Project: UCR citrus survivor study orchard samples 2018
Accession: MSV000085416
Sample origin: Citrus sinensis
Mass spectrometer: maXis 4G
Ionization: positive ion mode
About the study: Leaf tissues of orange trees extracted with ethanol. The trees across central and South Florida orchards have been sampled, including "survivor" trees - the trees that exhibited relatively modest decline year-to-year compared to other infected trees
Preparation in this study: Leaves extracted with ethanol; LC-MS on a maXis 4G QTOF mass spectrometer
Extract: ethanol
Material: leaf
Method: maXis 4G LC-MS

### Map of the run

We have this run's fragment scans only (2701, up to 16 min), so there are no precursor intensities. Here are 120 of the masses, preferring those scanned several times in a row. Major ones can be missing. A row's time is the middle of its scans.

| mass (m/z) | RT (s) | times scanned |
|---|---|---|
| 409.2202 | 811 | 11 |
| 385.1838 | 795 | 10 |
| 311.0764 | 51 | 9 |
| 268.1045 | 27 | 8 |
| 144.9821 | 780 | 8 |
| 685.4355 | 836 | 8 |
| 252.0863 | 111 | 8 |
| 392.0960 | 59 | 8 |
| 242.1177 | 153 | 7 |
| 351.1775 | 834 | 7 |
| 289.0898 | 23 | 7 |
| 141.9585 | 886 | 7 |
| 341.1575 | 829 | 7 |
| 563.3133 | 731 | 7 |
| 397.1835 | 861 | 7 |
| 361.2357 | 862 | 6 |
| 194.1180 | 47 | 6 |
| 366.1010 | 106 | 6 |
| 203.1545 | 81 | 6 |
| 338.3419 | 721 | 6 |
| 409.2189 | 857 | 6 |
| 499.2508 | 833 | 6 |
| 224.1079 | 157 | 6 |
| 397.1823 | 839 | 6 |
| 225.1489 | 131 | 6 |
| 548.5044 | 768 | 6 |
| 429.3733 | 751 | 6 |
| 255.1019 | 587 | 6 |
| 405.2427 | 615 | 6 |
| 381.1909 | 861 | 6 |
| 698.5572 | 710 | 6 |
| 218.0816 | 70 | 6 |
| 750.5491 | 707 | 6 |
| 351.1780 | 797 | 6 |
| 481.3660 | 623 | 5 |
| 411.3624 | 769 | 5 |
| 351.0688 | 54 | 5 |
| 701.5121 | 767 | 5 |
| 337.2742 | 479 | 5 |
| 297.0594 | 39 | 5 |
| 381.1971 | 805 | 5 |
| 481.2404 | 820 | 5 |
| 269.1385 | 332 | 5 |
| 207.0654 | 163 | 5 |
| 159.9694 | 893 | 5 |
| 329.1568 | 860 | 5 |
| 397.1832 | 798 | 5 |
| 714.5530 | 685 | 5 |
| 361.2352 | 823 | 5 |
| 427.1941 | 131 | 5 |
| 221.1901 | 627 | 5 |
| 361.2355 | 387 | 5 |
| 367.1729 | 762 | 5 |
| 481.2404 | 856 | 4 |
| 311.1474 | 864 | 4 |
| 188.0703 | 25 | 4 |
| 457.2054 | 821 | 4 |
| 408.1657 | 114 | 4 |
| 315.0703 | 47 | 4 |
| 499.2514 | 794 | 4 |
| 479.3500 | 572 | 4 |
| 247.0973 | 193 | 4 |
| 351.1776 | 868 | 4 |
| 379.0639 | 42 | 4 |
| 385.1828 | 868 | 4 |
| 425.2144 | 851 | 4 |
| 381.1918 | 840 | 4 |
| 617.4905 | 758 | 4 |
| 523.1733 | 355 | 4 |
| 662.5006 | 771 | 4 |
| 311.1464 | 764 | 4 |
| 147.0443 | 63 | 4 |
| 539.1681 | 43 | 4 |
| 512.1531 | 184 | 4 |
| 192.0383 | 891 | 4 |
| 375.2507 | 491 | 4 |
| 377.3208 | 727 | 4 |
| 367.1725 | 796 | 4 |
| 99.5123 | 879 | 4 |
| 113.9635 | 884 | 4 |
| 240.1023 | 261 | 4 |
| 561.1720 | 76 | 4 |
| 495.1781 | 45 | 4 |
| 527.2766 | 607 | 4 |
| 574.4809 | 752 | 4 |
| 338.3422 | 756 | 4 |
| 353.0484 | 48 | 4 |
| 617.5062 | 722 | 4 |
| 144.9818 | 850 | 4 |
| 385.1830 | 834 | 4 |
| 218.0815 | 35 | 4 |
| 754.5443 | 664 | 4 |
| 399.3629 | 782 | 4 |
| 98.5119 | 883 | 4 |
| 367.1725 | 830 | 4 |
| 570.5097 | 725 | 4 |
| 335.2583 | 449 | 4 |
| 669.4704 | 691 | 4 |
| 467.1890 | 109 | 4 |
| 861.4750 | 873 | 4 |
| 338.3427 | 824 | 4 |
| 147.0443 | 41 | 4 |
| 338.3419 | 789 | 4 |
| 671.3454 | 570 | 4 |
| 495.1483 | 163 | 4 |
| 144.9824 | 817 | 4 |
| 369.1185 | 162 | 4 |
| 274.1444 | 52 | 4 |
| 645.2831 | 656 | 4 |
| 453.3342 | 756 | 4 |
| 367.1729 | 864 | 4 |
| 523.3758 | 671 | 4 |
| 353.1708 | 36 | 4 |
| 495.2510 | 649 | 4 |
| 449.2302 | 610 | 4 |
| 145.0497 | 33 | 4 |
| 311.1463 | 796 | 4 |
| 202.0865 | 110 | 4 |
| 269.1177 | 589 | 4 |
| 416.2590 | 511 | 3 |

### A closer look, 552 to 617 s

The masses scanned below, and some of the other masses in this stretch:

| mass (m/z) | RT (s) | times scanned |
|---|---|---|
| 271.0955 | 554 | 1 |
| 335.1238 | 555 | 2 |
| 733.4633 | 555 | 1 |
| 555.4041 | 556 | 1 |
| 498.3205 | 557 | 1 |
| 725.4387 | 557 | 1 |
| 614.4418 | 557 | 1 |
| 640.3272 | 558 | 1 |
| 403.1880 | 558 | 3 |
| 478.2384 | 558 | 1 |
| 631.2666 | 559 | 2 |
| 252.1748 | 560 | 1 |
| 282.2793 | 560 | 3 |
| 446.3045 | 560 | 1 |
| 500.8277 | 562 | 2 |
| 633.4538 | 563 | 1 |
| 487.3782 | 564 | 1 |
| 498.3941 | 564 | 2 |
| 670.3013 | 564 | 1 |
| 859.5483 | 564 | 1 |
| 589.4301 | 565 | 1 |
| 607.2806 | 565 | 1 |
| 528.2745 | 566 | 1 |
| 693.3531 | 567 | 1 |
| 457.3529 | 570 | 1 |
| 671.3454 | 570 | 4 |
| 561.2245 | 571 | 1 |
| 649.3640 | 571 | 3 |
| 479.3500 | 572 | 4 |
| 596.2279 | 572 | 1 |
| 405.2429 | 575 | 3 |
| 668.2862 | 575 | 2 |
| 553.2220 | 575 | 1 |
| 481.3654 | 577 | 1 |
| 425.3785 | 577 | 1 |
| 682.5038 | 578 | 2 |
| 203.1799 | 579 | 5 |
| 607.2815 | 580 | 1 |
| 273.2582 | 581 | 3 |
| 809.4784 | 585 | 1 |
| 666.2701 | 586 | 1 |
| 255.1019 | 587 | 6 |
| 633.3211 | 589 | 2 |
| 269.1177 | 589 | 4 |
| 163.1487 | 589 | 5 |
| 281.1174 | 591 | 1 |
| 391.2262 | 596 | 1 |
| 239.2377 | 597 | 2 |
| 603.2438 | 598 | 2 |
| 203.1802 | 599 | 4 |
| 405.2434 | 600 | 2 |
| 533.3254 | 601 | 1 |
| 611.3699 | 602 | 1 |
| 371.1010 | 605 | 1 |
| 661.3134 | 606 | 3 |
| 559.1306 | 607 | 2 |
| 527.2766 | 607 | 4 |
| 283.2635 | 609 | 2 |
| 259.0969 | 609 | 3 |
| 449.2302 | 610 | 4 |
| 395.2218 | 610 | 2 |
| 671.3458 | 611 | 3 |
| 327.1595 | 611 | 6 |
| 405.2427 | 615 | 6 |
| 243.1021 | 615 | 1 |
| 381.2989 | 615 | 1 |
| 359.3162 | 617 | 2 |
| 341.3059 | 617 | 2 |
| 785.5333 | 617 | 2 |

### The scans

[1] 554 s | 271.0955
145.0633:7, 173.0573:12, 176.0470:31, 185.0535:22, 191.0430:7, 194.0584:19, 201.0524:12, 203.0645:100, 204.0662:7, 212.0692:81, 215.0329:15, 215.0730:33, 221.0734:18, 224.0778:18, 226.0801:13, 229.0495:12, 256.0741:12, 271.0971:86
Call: Tentative composition C16H15O4+. Much of the strong signal is not assigned to this ion.

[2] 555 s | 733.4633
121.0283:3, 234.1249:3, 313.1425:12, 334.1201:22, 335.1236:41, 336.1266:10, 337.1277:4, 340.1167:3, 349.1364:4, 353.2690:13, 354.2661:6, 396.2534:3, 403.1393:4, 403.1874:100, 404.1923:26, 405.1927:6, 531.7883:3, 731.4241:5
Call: Ranked ion formulas (unconfirmed): C40H65N2O10+ 0.08. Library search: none.

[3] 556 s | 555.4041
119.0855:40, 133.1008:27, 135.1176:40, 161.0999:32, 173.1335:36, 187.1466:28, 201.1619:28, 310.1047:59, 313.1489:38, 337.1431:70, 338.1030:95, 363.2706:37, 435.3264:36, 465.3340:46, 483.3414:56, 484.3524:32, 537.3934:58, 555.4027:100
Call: Tentative composition C35H55O5+.

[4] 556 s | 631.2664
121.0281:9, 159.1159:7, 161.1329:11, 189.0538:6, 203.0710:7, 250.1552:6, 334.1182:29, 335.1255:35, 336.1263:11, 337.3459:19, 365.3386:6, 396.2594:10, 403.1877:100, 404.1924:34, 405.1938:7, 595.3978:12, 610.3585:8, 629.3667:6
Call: C38H40NaO7+; most likely C38H40O7 as [M+Na]+. No structure assigned. Estimated probability 0.75. Likely class: Coumarins and derivatives. This scan alone may not settle the call.
Peak assignments:
m/z 121.0281 C7H5O2+
m/z 159.1159 C12H15+
m/z 161.1329 C12H17+
m/z 189.0538 C11H9O3+
m/z 203.0710 C12H11O3+
m/z 335.1255 C19H20NaO4+
m/z 403.1877 C24H28NaO4+
Chance of each structure for C38H40O7 [M+Na]+:
C=CC(C)(C)c1cc2c(OC3CC(C)(C)Oc4ccc5ccc(=O)oc5c43)c3c(c(C(C)(C)C=C)c2oc1=O)OC(C)(C)C=C3 (in silico) 10%
none of these 90%

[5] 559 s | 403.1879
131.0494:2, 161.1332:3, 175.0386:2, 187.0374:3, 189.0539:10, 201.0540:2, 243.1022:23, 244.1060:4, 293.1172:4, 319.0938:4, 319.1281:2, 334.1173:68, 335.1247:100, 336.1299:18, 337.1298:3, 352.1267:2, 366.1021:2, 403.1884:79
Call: C24H28NaO4+; most likely C24H28O4 as [M+Na]+. No structure assigned. Estimated probability 0.96.
Peak assignments:
m/z 189.0539 C11H9O3+
m/z 243.1022 C15H15O3+
m/z 334.1173 C19H19NaO4+•
m/z 335.1247 C19H20NaO4+ (loss of C5H8)
m/z 403.1884 C24H28NaO4+ (precursor)
Chance of each structure for C24H28O4 [M+Na]+:
Ponfolin, C=CC(C)(C)Oc1c2c(c(C(C)(C)C=C)c3oc(=O)ccc13)OC(C)(C)C=C2 26%
Clausarin, C=CC(C)(C)c1cc2c(O)c3c(c(C(C)(C)C=C)c2oc1=O)OC(C)(C)C=C3 4%
none of these 70%

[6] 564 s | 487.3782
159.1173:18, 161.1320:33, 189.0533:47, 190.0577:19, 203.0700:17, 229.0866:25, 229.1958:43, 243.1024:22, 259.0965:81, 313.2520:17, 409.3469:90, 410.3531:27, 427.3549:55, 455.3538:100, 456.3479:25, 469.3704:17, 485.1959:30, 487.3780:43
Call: Composition C31H51O4+; not identified further. Estimated probability 0.97.
Peak assignments:
m/z 159.1173 C12H15+
m/z 161.1320 C12H17+
m/z 203.0700 C12H11O3+
m/z 229.0866 C14H13O3+
m/z 229.1958 C17H25+
m/z 243.1024 C15H15O3+
m/z 313.2520 C22H33O+
m/z 409.3469 C29H45O+ (loss of C2H6O3)
m/z 427.3549 C29H47O2+ (loss of C2H4O2)
m/z 455.3538 C30H47O3+ (loss of CH4O)
m/z 487.3780 C31H51O4+ (precursor)

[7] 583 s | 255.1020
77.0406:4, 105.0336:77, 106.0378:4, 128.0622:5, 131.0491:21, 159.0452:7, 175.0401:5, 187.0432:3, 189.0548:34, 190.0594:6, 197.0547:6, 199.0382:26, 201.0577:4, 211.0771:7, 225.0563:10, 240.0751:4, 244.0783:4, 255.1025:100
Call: C16H15O3+; most likely C16H14O3 as [M+H]+. No structure assigned. This scan alone may not settle the call. Estimated probability 0.83.
Peak assignments:
m/z 105.0336 C7H5O+
m/z 131.0491 C9H7O+
m/z 189.0548 C11H9O3+ (loss of C5H6)
m/z 199.0382 C12H7O3+ (loss of C4H8)
m/z 255.1025 C16H15O3+ (precursor)
Chance of each structure for C16H14O3 [M+H]+:
3-(alpha,alpha-dimethylallyl)psoralen, C=CC(C)(C)c1cc2cc3ccoc3cc2oc1=O 31%
none of these 69%

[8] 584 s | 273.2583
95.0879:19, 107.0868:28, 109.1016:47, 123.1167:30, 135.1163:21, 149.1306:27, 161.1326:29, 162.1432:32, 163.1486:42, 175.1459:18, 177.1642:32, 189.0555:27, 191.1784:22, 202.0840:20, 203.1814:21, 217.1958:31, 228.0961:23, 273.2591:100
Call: Composition C20H33+; not identified further.

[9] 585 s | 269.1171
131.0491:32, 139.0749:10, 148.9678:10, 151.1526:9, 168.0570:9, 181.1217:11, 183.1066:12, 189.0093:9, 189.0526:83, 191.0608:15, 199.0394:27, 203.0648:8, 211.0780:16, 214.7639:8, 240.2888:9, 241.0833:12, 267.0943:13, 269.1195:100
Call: No formula scored well. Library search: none.

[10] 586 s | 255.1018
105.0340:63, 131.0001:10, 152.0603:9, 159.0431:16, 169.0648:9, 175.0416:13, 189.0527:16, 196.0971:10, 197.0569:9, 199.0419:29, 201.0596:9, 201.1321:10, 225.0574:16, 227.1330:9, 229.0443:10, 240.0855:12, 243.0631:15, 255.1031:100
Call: Composition C16H15O3+; not identified further.

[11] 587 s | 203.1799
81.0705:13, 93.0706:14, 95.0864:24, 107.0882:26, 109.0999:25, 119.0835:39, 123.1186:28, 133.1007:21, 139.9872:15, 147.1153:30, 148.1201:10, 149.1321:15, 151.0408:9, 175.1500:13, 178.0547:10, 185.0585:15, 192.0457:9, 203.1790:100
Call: Composition C15H23+; not identified further.

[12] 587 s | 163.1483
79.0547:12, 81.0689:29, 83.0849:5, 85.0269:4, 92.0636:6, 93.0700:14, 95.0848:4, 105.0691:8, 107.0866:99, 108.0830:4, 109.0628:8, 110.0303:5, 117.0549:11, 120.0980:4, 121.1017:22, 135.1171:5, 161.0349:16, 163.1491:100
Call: Composition C12H19+; not identified further. This scan alone may not settle the call.

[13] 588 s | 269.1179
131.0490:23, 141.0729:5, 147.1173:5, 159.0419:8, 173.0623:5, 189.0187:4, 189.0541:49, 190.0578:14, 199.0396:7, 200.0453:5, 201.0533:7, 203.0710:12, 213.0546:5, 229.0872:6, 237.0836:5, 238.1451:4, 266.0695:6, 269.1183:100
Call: Tentative composition C17H17O3+. Estimated probability 0.84.
Peak assignments:
m/z 131.0490 C9H7O+
m/z 189.0541 C11H9O3+ (loss of C6H8)
m/z 199.0396 C12H7O3+ (loss of C5H10)
m/z 203.0710 C12H11O3+ (loss of C5H6)
m/z 213.0546 C13H9O3+ (loss of C4H8)
m/z 229.0872 C14H13O3+ (loss of C3H4)
m/z 269.1183 C17H17O3+ (precursor)

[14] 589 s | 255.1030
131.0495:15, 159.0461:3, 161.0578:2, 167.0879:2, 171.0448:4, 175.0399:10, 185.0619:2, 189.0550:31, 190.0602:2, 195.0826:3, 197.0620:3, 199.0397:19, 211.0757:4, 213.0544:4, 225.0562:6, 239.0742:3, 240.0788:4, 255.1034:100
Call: Mass differences fit C4H8 to 199.0397. No formula scored well. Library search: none.

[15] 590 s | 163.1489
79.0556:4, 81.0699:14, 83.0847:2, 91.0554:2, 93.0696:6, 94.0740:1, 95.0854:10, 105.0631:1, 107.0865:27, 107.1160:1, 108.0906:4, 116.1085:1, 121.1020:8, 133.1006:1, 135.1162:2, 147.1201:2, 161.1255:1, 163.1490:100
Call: Composition C12H19+; not identified further. This scan alone may not settle the call. Estimated probability 0.94.
Peak assignments:
m/z 81.0699 C6H9+ (loss of C6H10)
m/z 83.0847 C6H11+ (loss of C6H8)
m/z 93.0696 C7H9+ (loss of C5H10)
m/z 95.0854 C7H11+ (loss of C5H8)
m/z 107.0865 C8H11+ (loss of C4H8)
m/z 121.1020 C9H13+ (loss of C3H6)
m/z 133.1006 C10H13+ (loss of C2H6)
m/z 135.1162 C10H15+ (loss of C2H4)
m/z 163.1490 C12H19+ (precursor)

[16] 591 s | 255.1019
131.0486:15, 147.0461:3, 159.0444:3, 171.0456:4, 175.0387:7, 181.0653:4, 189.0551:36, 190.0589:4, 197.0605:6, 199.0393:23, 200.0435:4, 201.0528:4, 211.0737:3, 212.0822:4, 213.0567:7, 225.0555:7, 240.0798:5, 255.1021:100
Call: Composition C16H15O3+; not identified further. Estimated probability 1.00.
Peak assignments:
m/z 131.0486 C9H7O+
m/z 159.0444 C10H7O2+ (loss of C6H8O)
m/z 175.0387 C10H7O3+ (loss of C6H8)
m/z 181.0653 C13H9O+ (loss of C3H6O2)
m/z 189.0551 C11H9O3+ (loss of C5H6)
m/z 197.0605 C13H9O2+ (loss of C3H6O)
m/z 199.0393 C12H7O3+ (loss of C4H8)
m/z 225.0555 C14H9O3+ (loss of C2H6)
m/z 255.1021 C16H15O3+ (precursor)

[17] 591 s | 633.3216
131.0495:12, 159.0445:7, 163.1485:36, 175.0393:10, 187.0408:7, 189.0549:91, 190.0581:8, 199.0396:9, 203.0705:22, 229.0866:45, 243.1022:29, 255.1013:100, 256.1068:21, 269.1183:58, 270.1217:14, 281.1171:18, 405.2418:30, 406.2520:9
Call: Fragments with one fitting formula: 163.1485 C12H19+. No formula scored well. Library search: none.

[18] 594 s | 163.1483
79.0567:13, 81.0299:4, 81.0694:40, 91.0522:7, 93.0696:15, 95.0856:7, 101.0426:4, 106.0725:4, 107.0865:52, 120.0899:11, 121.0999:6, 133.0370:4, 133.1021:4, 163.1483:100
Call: Composition C12H19+; not identified further. This scan alone may not settle the call.

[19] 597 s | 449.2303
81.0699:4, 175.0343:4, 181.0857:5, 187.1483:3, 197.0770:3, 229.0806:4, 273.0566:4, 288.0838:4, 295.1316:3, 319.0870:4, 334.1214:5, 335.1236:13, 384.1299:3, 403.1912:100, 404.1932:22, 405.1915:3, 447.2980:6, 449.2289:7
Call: Tentative composition C26H34NaO5+. This scan alone may not settle the call.

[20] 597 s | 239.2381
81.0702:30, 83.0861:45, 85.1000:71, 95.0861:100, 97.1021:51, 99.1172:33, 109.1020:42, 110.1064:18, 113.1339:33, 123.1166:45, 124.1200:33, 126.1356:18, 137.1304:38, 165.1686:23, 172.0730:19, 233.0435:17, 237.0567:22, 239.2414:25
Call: Composition C16H31O+; not identified further. This scan alone may not settle the call.

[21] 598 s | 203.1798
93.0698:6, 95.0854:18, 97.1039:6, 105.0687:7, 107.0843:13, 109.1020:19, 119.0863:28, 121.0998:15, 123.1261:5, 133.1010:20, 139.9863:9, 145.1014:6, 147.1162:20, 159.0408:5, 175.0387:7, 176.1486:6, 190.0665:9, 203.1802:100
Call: Composition C15H23+; not identified further.

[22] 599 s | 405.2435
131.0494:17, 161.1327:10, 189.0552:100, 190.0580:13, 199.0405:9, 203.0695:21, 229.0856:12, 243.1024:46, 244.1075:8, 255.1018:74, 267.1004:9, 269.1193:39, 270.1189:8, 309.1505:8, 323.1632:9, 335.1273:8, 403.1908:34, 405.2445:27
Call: Fragments with one fitting formula: 161.1327 C12H17+. No formula scored well. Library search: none.

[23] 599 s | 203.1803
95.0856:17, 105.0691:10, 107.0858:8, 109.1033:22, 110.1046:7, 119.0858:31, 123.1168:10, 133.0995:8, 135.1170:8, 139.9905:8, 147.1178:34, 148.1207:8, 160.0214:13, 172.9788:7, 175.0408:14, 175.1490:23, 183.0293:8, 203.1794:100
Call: Composition C15H23+; not identified further.

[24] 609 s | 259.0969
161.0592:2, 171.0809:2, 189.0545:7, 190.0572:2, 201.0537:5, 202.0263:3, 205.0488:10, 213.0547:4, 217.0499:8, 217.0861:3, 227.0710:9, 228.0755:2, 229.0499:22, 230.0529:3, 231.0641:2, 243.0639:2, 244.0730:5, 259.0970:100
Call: Composition C15H15O4+; not identified further. Estimated probability 1.00.
Peak assignments:
m/z 161.0592 C10H9O2+ (loss of C5H6O2)
m/z 171.0809 C12H11O+ (loss of C3H4O3)
m/z 189.0545 C11H9O3+ (loss of C4H6O)
m/z 201.0537 C12H9O3+ (loss of C3H6O)
m/z 202.0263 C11H6O4+•
m/z 205.0488 C11H9O4+ (loss of C4H6)
m/z 213.0547 C13H9O3+ (loss of C2H6O)
m/z 217.0499 C12H9O4+ (loss of C3H6)
m/z 217.0861 C13H13O3+ (loss of C2H2O)
m/z 227.0710 C14H11O3+ (loss of CH4O)
m/z 229.0499 C13H9O4+ (loss of C2H6)
m/z 231.0641 C13H11O4+ (loss of C2H4)
m/z 243.0639 C14H11O4+ (loss of CH4)
m/z 244.0730 C14H12O4+•
m/z 259.0970 C15H15O4+ (precursor)

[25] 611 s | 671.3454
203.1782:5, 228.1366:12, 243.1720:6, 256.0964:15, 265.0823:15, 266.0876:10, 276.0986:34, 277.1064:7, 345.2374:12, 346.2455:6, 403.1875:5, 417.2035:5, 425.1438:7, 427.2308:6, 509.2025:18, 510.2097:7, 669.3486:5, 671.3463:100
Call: Ranked ion formulas (unconfirmed): C41H48N2NaO5+ 0.25. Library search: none.

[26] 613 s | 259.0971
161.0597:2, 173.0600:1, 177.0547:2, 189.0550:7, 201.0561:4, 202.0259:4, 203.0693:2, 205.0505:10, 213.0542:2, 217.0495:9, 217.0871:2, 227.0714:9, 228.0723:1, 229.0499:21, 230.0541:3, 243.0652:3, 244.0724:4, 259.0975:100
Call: Composition C15H15O4+; not identified further. Estimated probability 1.00.
Peak assignments:
m/z 161.0597 C10H9O2+ (loss of C5H6O2)
m/z 173.0600 C11H9O2+ (loss of C4H6O2)
m/z 177.0547 C10H9O3+ (loss of C5H6O)
m/z 189.0550 C11H9O3+ (loss of C4H6O)
m/z 202.0259 C11H6O4+•
m/z 203.0693 C12H11O3+ (loss of C3H4O)
m/z 205.0505 C11H9O4+ (loss of C4H6)
m/z 213.0542 C13H9O3+ (loss of C2H6O)
m/z 217.0495 C12H9O4+ (loss of C3H6)
m/z 217.0871 C13H13O3+ (loss of C2H2O)
m/z 227.0714 C14H11O3+ (loss of CH4O)
m/z 229.0499 C13H9O4+ (loss of C2H6)
m/z 243.0652 C14H11O4+ (loss of CH4)
m/z 244.0724 C14H12O4+•
m/z 259.0975 C15H15O4+ (precursor)

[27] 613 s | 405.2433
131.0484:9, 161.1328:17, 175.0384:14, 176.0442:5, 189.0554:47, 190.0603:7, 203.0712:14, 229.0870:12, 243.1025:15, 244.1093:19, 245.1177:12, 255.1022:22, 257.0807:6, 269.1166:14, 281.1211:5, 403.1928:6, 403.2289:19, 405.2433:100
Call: The ion is best explained as C27H33O3+.
Peak assignments:
m/z 131.0484 C9H7O+
m/z 161.1328 C12H17+
m/z 175.0384 C10H7O3+
m/z 189.0554 C11H9O3+
m/z 203.0712 C12H11O3+
m/z 229.0870 C14H13O3+
m/z 243.1025 C15H15O3+
m/z 244.1093 C15H16O3+•
m/z 245.1177 C15H17O3+
m/z 255.1022 C16H15O3+
m/z 269.1166 C17H17O3+
m/z 405.2433 C27H33O3+ (precursor)

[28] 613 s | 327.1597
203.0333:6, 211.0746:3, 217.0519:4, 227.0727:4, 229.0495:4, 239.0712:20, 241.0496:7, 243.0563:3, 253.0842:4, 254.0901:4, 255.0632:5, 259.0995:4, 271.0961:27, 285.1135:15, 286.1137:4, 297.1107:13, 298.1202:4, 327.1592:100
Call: C20H23O4+; most likely C20H22O4 as [M+H]+. No structure assigned. Estimated probability 0.96.
Peak assignments:
m/z 203.0333 C11H7O4+
m/z 211.0746 C14H11O2+
m/z 229.0495 C13H9O4+ (loss of C7H14)
m/z 239.0712 C15H11O3+ (loss of C5H12O)
m/z 241.0496 C14H9O4+ (loss of C6H14)
m/z 271.0961 C16H15O4+ (loss of C4H8)
m/z 285.1135 C17H17O4+ (loss of C3H6)
m/z 297.1107 C18H17O4+ (loss of C2H6)
m/z 298.1202 C18H18O4+•
m/z 327.1592 C20H23O4+ (precursor)
Chance of each structure for C20H22O4 [M+H]+:
Dentatin, C=CC(C)(C)c1c2c(c(OC)c3ccc(=O)oc13)C=CC(C)(C)O2 29%
C=CC(C)(C)c1c(OC)c2c(c3ccc(=O)oc13)OC(C)(C)C=C2 17%
none of these 54%

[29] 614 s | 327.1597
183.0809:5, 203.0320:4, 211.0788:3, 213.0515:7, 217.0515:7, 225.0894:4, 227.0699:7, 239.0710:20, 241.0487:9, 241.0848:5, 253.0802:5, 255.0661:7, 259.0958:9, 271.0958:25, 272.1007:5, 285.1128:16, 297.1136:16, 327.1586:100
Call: C20H23O4+; most likely C20H22O4 as [M+H]+. No structure assigned. Estimated probability 0.97.
Peak assignments:
m/z 183.0809 C13H11O+
m/z 227.0699 C14H11O3+
m/z 239.0710 C15H11O3+ (loss of C5H12O)
m/z 241.0487 C14H9O4+ (loss of C6H14)
m/z 241.0848 C15H13O3+ (loss of C5H10O)
m/z 255.0661 C15H11O4+ (loss of C5H12)
m/z 259.0958 C15H15O4+ (loss of C5H8)
m/z 271.0958 C16H15O4+ (loss of C4H8)
m/z 285.1128 C17H17O4+ (loss of C3H6)
m/z 297.1136 C18H17O4+ (loss of C2H6)
Chance of each structure for C20H22O4 [M+H]+:
Dentatin, C=CC(C)(C)c1c2c(c(OC)c3ccc(=O)oc13)C=CC(C)(C)O2 29%
C=CC(C)(C)c1c(OC)c2c(c3ccc(=O)oc13)OC(C)(C)C=C2 17%
none of these 54%

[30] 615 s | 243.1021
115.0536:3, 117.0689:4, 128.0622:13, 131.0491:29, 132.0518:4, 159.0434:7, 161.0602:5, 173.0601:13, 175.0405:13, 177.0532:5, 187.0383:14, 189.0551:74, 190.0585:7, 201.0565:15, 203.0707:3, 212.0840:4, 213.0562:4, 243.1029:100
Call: Composition C15H15O3+; not identified further. Estimated probability 1.00. Likely class: Coumarins and derivatives.
Peak assignments:
m/z 115.0536 C9H7+
m/z 128.0622 C10H8+•
m/z 131.0491 C9H7O+
m/z 159.0434 C10H7O2+ (loss of C5H8O)
m/z 161.0602 C10H9O2+ (loss of C5H6O)
m/z 173.0601 C11H9O2+ (loss of C4H6O)
m/z 187.0383 C11H7O3+ (loss of C4H8)
m/z 189.0551 C11H9O3+ (loss of C4H6)
m/z 203.0707 C12H11O3+ (loss of C3H4)
m/z 243.1029 C15H15O3+ (precursor)

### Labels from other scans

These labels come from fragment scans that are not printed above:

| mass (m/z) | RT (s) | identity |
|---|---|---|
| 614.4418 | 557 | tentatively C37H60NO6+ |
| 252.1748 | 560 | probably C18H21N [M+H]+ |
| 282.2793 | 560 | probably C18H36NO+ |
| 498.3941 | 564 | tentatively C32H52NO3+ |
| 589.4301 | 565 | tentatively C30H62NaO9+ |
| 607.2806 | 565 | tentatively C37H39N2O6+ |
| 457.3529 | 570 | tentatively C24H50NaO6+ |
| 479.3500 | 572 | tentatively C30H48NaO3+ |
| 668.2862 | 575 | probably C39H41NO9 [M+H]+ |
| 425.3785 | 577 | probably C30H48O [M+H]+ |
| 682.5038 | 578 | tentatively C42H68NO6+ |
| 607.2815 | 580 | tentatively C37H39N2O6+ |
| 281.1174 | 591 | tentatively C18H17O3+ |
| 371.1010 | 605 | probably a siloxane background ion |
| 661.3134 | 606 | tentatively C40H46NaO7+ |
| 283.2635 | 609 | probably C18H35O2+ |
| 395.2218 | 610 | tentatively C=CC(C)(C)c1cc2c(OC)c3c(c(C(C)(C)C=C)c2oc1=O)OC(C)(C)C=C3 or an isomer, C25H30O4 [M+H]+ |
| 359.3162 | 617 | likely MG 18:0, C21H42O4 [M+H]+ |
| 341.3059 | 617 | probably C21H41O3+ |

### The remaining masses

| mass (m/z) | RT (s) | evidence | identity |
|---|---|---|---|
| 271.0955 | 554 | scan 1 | tentatively C16H15O4+ (the spectrum may be mixed) |
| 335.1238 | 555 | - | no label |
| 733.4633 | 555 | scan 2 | no label |
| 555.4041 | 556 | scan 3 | tentatively C35H55O5+ |
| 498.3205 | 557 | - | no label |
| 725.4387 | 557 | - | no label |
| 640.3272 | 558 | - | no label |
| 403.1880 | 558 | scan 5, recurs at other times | probably C24H28O4 [M+Na]+ (perhaps background, or a peak's tail) |
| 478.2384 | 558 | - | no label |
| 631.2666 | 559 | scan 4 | probably C38H40O7 [M+Na]+ |
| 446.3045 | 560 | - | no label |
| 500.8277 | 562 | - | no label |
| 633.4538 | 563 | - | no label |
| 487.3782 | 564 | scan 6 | C31H51O4+ |
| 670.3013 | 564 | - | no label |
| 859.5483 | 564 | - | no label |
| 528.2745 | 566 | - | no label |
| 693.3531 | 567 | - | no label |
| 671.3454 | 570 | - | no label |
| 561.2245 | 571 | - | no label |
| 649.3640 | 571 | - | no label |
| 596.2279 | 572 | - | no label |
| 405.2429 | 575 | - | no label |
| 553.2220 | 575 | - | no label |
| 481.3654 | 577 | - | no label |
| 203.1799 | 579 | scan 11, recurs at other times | probably C15H23+ (perhaps background, or a peak's tail) |
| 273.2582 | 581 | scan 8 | probably C20H33+ |
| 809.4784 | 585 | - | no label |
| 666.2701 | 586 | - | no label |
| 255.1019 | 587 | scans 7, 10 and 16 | probably C16H14O3 [M+H]+ |
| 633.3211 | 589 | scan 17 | no label |
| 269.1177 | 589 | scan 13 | tentatively C17H17O3+ |
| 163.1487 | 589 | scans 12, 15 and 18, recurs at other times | probably C12H19+ (perhaps background, or a peak's tail) |
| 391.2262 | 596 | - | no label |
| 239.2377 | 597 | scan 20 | probably C16H31O+ |
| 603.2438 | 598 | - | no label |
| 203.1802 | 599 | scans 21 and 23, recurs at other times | probably C15H23+ (perhaps background, or a peak's tail) |
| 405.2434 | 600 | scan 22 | no label |
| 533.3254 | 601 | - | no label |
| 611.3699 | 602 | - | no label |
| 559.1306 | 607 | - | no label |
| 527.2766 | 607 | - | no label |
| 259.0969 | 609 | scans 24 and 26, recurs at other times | C15H15O4+ (perhaps background, or a peak's tail) |
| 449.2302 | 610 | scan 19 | tentatively C26H34NaO5+ |
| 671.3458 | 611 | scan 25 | no label |
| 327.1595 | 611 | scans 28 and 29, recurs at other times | probably C20H22O4 [M+H]+ (perhaps background, or a peak's tail) |
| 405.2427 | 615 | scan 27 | C27H33O3+ |
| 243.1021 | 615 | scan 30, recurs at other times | C15H15O3+ (perhaps background, or a peak's tail) |
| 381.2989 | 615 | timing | probably [M+Na]+ of the molecule that gives 359.3162 (likely MG 18:0) |
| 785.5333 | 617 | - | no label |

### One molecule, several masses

- At 617 s, 2 masses probably come from one molecule, likely MG 18:0 (C21H42O4): 359.3162 [M+H]+ and 381.2989 [M+Na]+.